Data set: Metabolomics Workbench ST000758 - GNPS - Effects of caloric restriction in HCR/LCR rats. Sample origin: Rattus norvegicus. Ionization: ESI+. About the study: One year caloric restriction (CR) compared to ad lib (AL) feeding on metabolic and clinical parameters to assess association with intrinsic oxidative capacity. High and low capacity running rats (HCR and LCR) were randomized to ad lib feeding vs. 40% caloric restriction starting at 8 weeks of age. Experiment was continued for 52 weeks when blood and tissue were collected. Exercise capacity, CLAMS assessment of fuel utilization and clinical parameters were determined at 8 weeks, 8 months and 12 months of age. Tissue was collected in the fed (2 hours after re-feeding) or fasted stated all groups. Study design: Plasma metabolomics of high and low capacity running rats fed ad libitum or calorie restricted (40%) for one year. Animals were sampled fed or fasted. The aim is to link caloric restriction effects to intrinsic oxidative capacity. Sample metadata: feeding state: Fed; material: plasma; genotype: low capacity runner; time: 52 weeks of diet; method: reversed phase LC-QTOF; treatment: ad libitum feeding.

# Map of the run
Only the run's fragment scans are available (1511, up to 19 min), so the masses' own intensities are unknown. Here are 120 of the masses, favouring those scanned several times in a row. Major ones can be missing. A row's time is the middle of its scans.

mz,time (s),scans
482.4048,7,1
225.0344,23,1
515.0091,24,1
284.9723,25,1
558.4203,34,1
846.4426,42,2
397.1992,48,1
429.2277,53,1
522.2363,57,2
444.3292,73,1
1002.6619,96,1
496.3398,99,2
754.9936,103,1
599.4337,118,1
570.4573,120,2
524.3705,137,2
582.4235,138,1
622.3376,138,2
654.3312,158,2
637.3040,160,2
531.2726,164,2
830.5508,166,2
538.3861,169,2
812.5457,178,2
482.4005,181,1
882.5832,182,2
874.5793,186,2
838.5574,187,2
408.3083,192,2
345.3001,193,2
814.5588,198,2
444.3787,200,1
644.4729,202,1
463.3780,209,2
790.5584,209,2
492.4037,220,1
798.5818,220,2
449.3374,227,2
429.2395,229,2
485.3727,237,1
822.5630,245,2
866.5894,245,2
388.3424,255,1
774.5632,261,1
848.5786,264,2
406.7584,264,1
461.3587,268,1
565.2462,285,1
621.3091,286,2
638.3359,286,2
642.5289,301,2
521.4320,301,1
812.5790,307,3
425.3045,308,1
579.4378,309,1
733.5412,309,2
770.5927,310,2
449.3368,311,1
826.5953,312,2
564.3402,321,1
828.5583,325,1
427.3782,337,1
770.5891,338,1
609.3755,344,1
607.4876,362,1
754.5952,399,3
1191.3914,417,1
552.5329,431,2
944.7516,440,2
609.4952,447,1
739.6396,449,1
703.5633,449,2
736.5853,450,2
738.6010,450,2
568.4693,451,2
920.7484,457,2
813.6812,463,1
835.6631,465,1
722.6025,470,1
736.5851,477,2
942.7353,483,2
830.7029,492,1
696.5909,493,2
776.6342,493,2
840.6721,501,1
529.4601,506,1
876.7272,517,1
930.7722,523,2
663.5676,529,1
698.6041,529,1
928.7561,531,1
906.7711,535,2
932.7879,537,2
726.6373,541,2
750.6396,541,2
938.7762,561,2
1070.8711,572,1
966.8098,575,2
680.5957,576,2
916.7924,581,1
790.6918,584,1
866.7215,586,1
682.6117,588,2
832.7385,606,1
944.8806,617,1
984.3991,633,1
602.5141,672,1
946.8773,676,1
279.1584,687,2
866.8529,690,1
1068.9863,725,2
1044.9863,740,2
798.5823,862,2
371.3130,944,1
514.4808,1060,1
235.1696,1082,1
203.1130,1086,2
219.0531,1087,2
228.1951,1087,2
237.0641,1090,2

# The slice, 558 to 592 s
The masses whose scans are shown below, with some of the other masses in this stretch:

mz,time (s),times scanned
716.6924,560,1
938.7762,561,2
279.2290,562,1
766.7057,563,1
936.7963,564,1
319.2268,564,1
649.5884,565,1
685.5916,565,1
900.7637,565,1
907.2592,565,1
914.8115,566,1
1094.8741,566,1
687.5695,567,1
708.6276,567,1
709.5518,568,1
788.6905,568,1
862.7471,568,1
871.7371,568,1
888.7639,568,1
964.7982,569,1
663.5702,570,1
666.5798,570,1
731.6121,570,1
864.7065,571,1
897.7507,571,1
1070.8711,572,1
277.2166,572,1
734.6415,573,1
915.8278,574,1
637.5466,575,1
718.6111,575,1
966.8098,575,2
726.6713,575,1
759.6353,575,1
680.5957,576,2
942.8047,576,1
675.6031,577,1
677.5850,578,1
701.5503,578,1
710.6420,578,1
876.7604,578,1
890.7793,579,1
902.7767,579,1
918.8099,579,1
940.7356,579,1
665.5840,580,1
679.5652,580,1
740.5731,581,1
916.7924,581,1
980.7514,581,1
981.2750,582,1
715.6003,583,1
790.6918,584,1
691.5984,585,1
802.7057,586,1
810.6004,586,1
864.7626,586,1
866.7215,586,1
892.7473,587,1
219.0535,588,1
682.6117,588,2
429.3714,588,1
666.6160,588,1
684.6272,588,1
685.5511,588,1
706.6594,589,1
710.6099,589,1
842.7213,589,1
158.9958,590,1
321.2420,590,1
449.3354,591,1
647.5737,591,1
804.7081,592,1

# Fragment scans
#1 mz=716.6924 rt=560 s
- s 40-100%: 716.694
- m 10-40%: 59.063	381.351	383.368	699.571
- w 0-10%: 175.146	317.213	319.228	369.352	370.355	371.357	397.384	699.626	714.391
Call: Not annotated.

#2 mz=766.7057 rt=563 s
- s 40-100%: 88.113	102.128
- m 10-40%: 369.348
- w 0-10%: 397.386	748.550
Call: Small ions: 102.128 C6H16N+, 88.113 C5H14N+.

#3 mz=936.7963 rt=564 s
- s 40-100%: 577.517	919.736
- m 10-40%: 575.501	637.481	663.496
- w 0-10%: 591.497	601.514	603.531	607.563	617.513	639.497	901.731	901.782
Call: Best ion formula, uncertain: C60H106NO6+.

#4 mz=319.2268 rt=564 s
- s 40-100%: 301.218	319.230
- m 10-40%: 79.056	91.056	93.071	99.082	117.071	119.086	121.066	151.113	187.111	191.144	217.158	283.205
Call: Ion formula C20H31O3+; adduct and structure open. Estimated probability 1.00.
Assigned peaks: m/z 319.230 C20H31O3+ (precursor); m/z 301.218 C20H29O2+ (loss of H2O); m/z 283.205 C20H27O+ (loss of 2 H2O); m/z 217.158 C15H21O+ (loss of C5H10O2); m/z 191.144 C13H19O+ (loss of C7H12O2); m/z 187.111 C13H15O+ (loss of C7H16O2); m/z 151.113 C10H15O+ (loss of C10H16O2); m/z 121.066 C8H9O+ (loss of C12H22O2); m/z 119.086 C9H11+; m/z 117.071 C9H9+

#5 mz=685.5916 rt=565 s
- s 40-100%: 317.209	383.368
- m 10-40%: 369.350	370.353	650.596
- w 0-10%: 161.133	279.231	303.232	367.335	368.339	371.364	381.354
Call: Best ion formula, uncertain: C48H77O2+. Another ion of the same compound would help confirm this.

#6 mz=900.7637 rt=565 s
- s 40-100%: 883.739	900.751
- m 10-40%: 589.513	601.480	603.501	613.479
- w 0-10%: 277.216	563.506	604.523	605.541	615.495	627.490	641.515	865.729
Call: Best ion formula, uncertain: C54H103NNaO7+. Another ion of the same compound would help confirm this. Estimated probability 0.82.
Assigned peaks: m/z 883.739 C54H100NaO7+ (loss of NH3); m/z 615.495 C37H68NaO5+; m/z 613.479 C37H66NaO5+; m/z 601.480 C36H66NaO5+

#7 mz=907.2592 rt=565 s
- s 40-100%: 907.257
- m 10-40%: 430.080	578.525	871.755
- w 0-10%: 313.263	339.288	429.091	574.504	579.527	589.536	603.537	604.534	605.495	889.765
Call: Likely siloxane background ion. A better scan would help confirm this. Estimated probability 0.93.

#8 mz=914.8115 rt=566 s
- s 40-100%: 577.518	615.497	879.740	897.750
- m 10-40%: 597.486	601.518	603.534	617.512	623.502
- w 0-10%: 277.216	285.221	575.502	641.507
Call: Best ion formula, uncertain: C58H108NO6+.

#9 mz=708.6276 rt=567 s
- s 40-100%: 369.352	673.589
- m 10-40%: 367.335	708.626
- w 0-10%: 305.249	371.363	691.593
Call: Ion formula C47H82NO3+; adduct and structure open. Estimated probability 0.99.
Assigned peaks: m/z 708.626 C47H82NO3+ (precursor); m/z 673.589 C47H77O2+ (loss of H2O + NH3); m/z 369.352 C27H45+; m/z 367.335 C27H43+; m/z 305.249 C20H33O2+

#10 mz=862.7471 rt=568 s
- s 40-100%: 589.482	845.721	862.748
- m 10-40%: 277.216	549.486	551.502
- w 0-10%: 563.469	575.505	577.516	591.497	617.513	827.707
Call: Ion C53H100NO7+, likely [M+NH4]+ of C53H96O7; structure open. Estimated probability 0.95.
Assigned peaks: m/z 862.748 C53H100NO7+ (precursor); m/z 845.721 C53H97O7+ (loss of NH3); m/z 617.513 C39H69O5+; m/z 591.497 C37H67O5+; m/z 589.482 C37H65O5+; m/z 577.516 C37H69O4+; m/z 563.469 C35H63O5+; m/z 551.502 C35H67O4+; m/z 549.486 C35H65O4+; m/z 277.216 C18H29O2+

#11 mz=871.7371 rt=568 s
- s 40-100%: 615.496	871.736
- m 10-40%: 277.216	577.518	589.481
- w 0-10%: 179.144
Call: Best ion formula, uncertain: C55H99O7+.
Assigned peaks: m/z 871.736 C55H99O7+ (precursor); m/z 615.496 C39H67O5+; m/z 589.481 C37H65O5+; m/z 577.518 C37H69O4+; m/z 277.216 C18H29O2+; m/z 179.144 C12H19O+

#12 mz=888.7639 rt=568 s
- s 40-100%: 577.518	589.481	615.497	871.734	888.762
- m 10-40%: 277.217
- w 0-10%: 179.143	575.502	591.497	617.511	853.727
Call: Ion C55H102NO7+, likely [M+NH4]+ of C55H98O7; structure open. Estimated probability 1.00. Class: Glycerolipids.
Assigned peaks: m/z 888.762 C55H102NO7+ (precursor); m/z 871.734 C55H99O7+ (loss of NH3); m/z 853.727 C55H97O6+ (loss of H2O + NH3); m/z 615.497 C39H67O5+; m/z 591.497 C37H67O5+; m/z 589.481 C37H65O5+; m/z 577.518 C37H69O4+; m/z 575.502 C37H67O4+; m/z 277.217 C18H29O2+

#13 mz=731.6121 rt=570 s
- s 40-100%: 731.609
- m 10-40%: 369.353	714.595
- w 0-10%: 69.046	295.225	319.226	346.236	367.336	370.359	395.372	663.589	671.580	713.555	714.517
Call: Unknown.

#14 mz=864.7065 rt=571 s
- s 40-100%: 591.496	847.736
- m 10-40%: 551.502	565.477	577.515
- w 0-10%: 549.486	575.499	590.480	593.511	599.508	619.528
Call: Best ion formula, uncertain: C55H94NO6+.
Assigned peaks: m/z 593.511 C37H69O5+; m/z 591.496 C37H67O5+; m/z 590.480 C36H64NO5+; m/z 551.502 C35H67O4+; m/z 549.486 C35H65O4+

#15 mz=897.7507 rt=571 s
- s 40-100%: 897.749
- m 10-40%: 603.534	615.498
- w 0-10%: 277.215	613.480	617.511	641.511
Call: Best ion formula, uncertain: C57H101O7+. Another ion of the same compound would help confirm this. Estimated probability 0.67.
Assigned peaks: m/z 897.749 C57H101O7+ (precursor); m/z 617.511 C39H69O5+; m/z 615.498 C39H67O5+; m/z 613.480 C39H65O5+; m/z 603.534 C39H71O4+; m/z 277.215 C18H29O2+

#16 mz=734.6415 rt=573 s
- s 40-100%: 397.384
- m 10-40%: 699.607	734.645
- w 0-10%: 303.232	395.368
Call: Ion C49H84NO3+, likely [M+NH4]+ of C49H80O3; structure open. Estimated probability 0.96.
Structure candidates for C49H80O3 [M+NH4]+, most likely first: 6% CCCCCC=CCC=CCC=CC=CC(O)CCCC(=O)OC1CCC2(C)C(=CCC3C2CCC2(C)C(C(C)CCC(CC)C(C)C)CCC32)C1 (in silico); 4% CCCCCC(O)C=CC=CCC=CCC=CCCCC(=O)OC1CCC2(C)C(=CCC3C2CCC2(C)C(C(C)CCC(CC)C(C)C)CCC32)C1 (in silico); 90% not listed
Assigned peaks: m/z 734.645 C49H84NO3+ (precursor); m/z 699.607 C49H79O2+ (loss of H2O + NH3); m/z 397.384 C29H49+; m/z 395.368 C29H47+; m/z 303.232 C20H31O2+

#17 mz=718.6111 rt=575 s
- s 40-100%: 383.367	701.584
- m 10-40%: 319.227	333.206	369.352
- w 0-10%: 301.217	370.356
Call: Ion C48H80NO3+, likely [M+NH4]+ of C48H76O3; structure open. Estimated probability 0.75.
Structure candidates for C48H76O3 [M+NH4]+, most likely first: 8% CCCCCC(=O)C=CC=CCC=CCC=CCCCC(=O)OC1CCC2(C)C(=CCC3C2CCC2(C)C(C(C)CCC(C)C(C)C)CCC32)C1 (in silico); 7% CCCCCC=CCC=CCC=CC=CC(=O)CCCC(=O)OC1CCC2(C)C(=CCC3C2CCC2(C)C(C(C)CCC(C)C(C)C)CCC32)C1 (in silico); 85% not listed
Assigned peaks: m/z 701.584 C48H77O3+ (loss of NH3); m/z 383.367 C28H47+; m/z 369.352 C27H45+; m/z 319.227 C20H31O3+; m/z 301.217 C20H29O2+

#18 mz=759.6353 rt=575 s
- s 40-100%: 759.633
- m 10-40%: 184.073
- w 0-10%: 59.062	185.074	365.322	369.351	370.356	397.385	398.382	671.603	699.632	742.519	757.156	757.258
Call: Fragments are those of a sphingomyelin. Mass fits SM 38:1;O2, C43H87N2O6P, as [M+H]+.
Assigned peaks: m/z 759.633 C43H88N2O6P+ (precursor); m/z 397.385 C29H49+; m/z 369.351 C27H45+; m/z 365.322 C27H41+; m/z 184.073 C5H15NO4P+

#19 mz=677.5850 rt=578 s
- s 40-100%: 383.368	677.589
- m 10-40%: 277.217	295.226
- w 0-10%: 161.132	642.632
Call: Ion C46H77O3+, likely [M+H]+ of C46H76O3; structure open. Estimated probability 0.98.
Structure candidates for C46H76O3 [M+H]+, most likely first: 7% CCCCCc1oc(CCCCCCC(=O)OC2CCC3(C)C(=CCC4C3CCC3(C)C(C(C)CCCCC(C)C)CCC43)C2)c(C)c1C (in silico); 3% CCCCCC(=O)C=CC=CCCCCCCCC(=O)OC1CCC2(C)C(=CCC3C2CCC2(C)C(C(C)CCCCC(C)C)CCC32)C1 (in silico); 90% not listed
Assigned peaks: m/z 677.589 C46H77O3+ (precursor); m/z 383.368 C28H47+; m/z 295.226 C18H31O3+; m/z 277.217 C18H29O2+

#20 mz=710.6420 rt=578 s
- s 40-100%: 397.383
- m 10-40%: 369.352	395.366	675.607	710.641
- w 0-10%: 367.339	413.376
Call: Ion C47H84NO3+, likely [M+NH4]+ of C47H80O3; structure open. Estimated probability 0.97. Class: Steroids and steroid derivatives.
Structure candidates for C47H80O3 [M+NH4]+, most likely first: 7% CCC=CCC=CCC=CCCCCCCCC(=O)OC1(O)CCCC2CCC3C4CCC(C(C)CCC(CC)C(C)C)C4(C)CCC3C21C; 6% CCCCCC=CC=CC(O)CCCCCCCC(=O)OC1CCC2(C)C(=CCC3C2CCC2(C)C(C(C)CCC(CC)C(C)C)CCC32)C1 (in silico); 5% CCCCCC(O)C=CC=CCCCCCCCC(=O)OC1CCC2(C)C(=CCC3C2CCC2(C)C(C(C)CCC(CC)C(C)C)CCC32)C1 (in silico); 4% CCCCCC1OC1CC=CCCCCCCCC(=O)OC1CCC2(C)C(=CCC3C2CCC2(C)C(C(C)CCC(CC)C(C)C)CCC32)C1 (in silico); 78% not listed
Assigned peaks: m/z 710.641 C47H84NO3+ (precursor); m/z 675.607 C47H79O2+ (loss of H2O + NH3); m/z 413.376 C29H49O+; m/z 397.383 C29H49+; m/z 395.366 C29H47+; m/z 369.352 C27H45+; m/z 367.339 C27H43+

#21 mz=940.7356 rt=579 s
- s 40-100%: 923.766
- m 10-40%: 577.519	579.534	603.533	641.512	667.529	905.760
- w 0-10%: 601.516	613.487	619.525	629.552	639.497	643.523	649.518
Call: Ion formula C61H98NO6+; adduct and structure open.

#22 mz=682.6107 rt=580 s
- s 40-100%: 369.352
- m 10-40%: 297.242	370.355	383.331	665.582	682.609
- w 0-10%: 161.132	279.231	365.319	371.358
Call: [M+NH4]+ of CE 18:2;O, C45H76O3. Estimated probability 0.96.
Assigned peaks: m/z 682.609 C45H80NO3+ (precursor); m/z 383.331 C27H43O+; m/z 369.352 C27H45+; m/z 365.319 C27H41+; m/z 297.242 C18H33O3+; m/z 279.231 C18H31O2+

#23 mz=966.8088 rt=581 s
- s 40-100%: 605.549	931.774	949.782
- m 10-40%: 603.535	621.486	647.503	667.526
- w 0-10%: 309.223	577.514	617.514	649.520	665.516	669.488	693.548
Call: Ion formula C59H109NNaO7+; adduct and structure open. Another ion of the same compound would help confirm this. Estimated probability 0.93.
Assigned peaks: m/z 949.782 C59H106NaO7+ (loss of NH3); m/z 693.548 C43H74NaO5+; m/z 667.526 C41H72NaO5+; m/z 665.516 C41H70NaO5+; m/z 649.520 C41H70NaO4+; m/z 621.486 C39H66NaO4+; m/z 577.514 C35H70NaO4+; m/z 309.223 C22H29O+

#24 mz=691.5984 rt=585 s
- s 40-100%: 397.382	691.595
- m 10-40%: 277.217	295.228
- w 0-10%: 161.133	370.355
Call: Formula candidates: C47H79O3+ 0.36; C45H80NaO3+ 0.09.

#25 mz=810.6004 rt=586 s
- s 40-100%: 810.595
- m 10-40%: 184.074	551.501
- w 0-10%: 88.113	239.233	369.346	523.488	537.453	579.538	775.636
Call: phosphatidylcholine; PC 38:4; C46H84NO8P; [M+H]+.
Assigned peaks: m/z 810.595 C46H85NO8P+ (precursor); m/z 551.501 C35H67O4+; m/z 537.453 C33H61O5+; m/z 523.488 C37H63O+; m/z 184.074 C5H15NO4P+; m/z 88.113 C5H14N+

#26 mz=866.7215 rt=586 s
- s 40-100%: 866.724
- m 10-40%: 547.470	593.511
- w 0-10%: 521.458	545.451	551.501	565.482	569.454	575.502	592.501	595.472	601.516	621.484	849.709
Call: [M+NH4]+ of TG 52:7, C55H92O6 (rule-based lipid annotation). Sum composition; the individual chains are not resolved.
Assigned peaks: m/z 866.724 C55H96NO6+ (precursor); m/z 621.484 C41H65O4+; m/z 601.516 C39H69O4+; m/z 595.472 C39H63O4+; m/z 593.511 C37H69O5+; m/z 575.502 C37H67O4+; m/z 569.454 C37H61O4+; m/z 565.482 C35H65O5+; m/z 551.501 C35H67O4+; m/z 547.470 C35H63O4+; m/z 521.458 C33H61O4+

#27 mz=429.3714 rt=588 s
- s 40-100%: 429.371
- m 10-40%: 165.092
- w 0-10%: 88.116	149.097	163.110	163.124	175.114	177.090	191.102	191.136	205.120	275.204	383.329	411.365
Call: Ion formula C29H49O2+; adduct and structure open. Estimated probability 0.98.
Assigned peaks: m/z 429.371 C29H49O2+ (precursor); m/z 411.365 C29H47O+ (loss of H2O); m/z 383.329 C27H43O+ (loss of C2H6O); m/z 165.092 C10H13O2+; m/z 149.097 C10H13O+

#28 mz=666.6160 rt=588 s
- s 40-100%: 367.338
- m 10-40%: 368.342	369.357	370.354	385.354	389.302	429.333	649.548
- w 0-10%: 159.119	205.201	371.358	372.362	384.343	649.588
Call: Best ion formula, uncertain: C45H80NO2+. A better scan would help confirm this.

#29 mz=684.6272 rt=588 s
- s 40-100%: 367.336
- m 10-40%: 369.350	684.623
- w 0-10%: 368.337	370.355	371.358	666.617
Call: Best ion formula, uncertain: C45H82NO3+. Estimated probability 0.65.
Structure candidates for C45H78O3 [M+NH4]+, most likely first: 17% CCCCCCCCC=CCCCCCCCC(=O)OC1CC(O)CC2=CCC3C4CCC(C(C)CCCC(C)C)C4(C)CCC3C21C; 12% CCCCCCCCC=CCCCCCCCC(=O)OC1CCC2(C)C(=CC(O)C3C2CCC2(C)C(C(C)CCCC(C)C)CCC32)C1; 10% CCCCCCCCC=CCCCCCCCC(=O)OC1C=C2CC(O)CCC2(C)C2CCC3(C)C(C(C)CCCC(C)C)CCC3C12; 61% not listed
Assigned peaks: m/z 684.623 C45H82NO3+ (precursor); m/z 369.350 C27H45+; m/z 367.336 C27H43+

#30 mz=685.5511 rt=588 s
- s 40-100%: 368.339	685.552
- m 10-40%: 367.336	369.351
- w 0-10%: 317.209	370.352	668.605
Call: Ion formula C45H74NaO3+; adduct and structure open. Another ion of the same compound would help confirm this.

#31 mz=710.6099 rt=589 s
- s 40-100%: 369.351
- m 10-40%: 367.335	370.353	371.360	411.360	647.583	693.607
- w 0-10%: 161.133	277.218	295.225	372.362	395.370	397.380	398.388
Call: Best ion formula, uncertain: C46H80NO4+. Estimated probability 0.59.
Assigned peaks: m/z 693.607 C46H79NO3+•; m/z 647.583 C41H77NO4+•; m/z 395.370 C29H47+; m/z 372.362 C26H46N+; m/z 369.351 C27H45+; m/z 367.335 C27H43+

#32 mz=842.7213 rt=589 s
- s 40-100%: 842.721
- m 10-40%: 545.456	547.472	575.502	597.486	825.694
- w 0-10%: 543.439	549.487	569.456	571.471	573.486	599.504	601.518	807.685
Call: [M+NH4]+ of TG 50:5, C53H92O6 (rule-based lipid annotation).
Assigned peaks: m/z 842.721 C53H96NO6+ (precursor); m/z 825.694 C53H93O6+ (loss of NH3); m/z 807.685 C53H91O5+ (loss of H2O + NH3); m/z 601.518 C39H69O4+; m/z 599.504 C39H67O4+; m/z 597.486 C39H65O4+; m/z 575.502 C37H67O4+; m/z 573.486 C37H65O4+; m/z 571.471 C37H63O4+; m/z 569.456 C37H61O4+; m/z 549.487 C35H65O4+; m/z 547.472 C35H63O4+; m/z 545.456 C35H61O4+; m/z 543.439 C35H59O4+

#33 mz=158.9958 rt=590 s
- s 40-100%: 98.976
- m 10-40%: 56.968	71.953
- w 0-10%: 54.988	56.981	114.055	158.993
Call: Likely inorganic or metal-containing ion. Estimated probability 0.80.

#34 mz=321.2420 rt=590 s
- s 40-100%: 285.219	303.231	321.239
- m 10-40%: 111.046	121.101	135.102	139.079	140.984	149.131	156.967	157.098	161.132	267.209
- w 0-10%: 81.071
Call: Ion formula C20H33O3+; adduct and structure open. A better scan would help confirm this.

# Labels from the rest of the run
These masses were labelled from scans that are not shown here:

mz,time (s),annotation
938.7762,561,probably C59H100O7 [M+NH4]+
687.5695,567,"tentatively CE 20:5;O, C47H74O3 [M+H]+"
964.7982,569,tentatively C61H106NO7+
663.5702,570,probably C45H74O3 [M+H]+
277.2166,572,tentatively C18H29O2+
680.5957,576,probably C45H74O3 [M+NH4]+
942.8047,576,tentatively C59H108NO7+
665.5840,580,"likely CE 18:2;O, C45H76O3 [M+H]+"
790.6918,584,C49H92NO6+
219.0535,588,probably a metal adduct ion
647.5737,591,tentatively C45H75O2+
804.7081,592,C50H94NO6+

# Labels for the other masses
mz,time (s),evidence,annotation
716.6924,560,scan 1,not assigned
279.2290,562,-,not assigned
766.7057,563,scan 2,not assigned
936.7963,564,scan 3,tentatively C60H106NO6+
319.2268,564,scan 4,C20H31O3+
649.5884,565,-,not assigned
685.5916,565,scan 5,tentatively C48H77O2+
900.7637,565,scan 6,tentatively C54H103NNaO7+
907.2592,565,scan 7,probably a siloxane background ion
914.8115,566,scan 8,tentatively C58H108NO6+
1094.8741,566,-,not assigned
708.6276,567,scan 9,C47H82NO3+
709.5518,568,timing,probably [M+Na]+ of the molecule that gives 687.5695 (tentatively CE 20:5;O)
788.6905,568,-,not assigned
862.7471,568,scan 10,probably C53H96O7 [M+NH4]+
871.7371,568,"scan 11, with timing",probably [M+H]+ of the molecule that gives 888.7639 (C55H98O7)
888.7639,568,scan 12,probably C55H98O7 [M+NH4]+
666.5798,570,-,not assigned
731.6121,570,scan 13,not assigned
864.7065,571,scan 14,tentatively C55H94NO6+
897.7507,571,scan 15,tentatively C57H101O7+
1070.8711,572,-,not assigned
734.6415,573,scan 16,probably C49H80O3 [M+NH4]+
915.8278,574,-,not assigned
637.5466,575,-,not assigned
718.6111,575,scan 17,probably C48H76O3 [M+NH4]+
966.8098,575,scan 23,probably C59H109NNaO7+
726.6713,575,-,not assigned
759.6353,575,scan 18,"SM 38:1;O2, C43H87N2O6P [M+H]+"
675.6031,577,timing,probably [M+H-H2O]+ of the molecule that gives 710.6420 (C47H80O3)
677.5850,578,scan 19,probably C46H76O3 [M+H]+
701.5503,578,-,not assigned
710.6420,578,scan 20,probably C47H80O3 [M+NH4]+
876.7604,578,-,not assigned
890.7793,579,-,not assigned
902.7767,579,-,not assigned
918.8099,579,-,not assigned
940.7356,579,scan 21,probably C61H98NO6+
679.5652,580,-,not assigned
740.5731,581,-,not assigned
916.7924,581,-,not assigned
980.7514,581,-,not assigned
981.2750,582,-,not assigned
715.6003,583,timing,probably [M+Na]+ of the molecule that gives 710.6420 (C47H80O3)
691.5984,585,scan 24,not assigned
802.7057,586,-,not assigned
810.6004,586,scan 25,"PC 38:4, C46H84NO8P [M+H]+"
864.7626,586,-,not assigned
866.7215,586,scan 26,"TG 52:7, C55H92O6 [M+NH4]+"
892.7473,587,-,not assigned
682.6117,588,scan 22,"CE 18:2;O, C45H76O3 [M+NH4]+"
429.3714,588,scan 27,C29H49O2+
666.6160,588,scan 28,tentatively C45H80NO2+
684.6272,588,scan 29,tentatively C45H82NO3+
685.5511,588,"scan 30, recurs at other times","probably C45H74NaO3+ (perhaps background, or a peak's tail)"
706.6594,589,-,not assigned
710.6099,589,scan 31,tentatively C46H80NO4+
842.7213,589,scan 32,"TG 50:5, C53H92O6 [M+NH4]+"
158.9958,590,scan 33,probably an inorganic or metal-containing ion
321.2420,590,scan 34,probably C20H33O3+
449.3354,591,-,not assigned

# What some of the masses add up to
- At 567 s, 2 masses probably come from one molecule, tentatively CE 20:5;O (C47H74O3): 687.5695 [M+H]+ and 709.5518 [M+Na]+.
- At 568 s, 2 masses probably come from one molecule, C55H98O7: 888.7639 [M+NH4]+ and 871.7371 [M+H]+.
- At 578 s, 3 masses probably come from one molecule, C47H80O3: 710.6420 [M+NH4]+, 715.6003 [M+Na]+ and 675.6031 [M+H-H2O]+.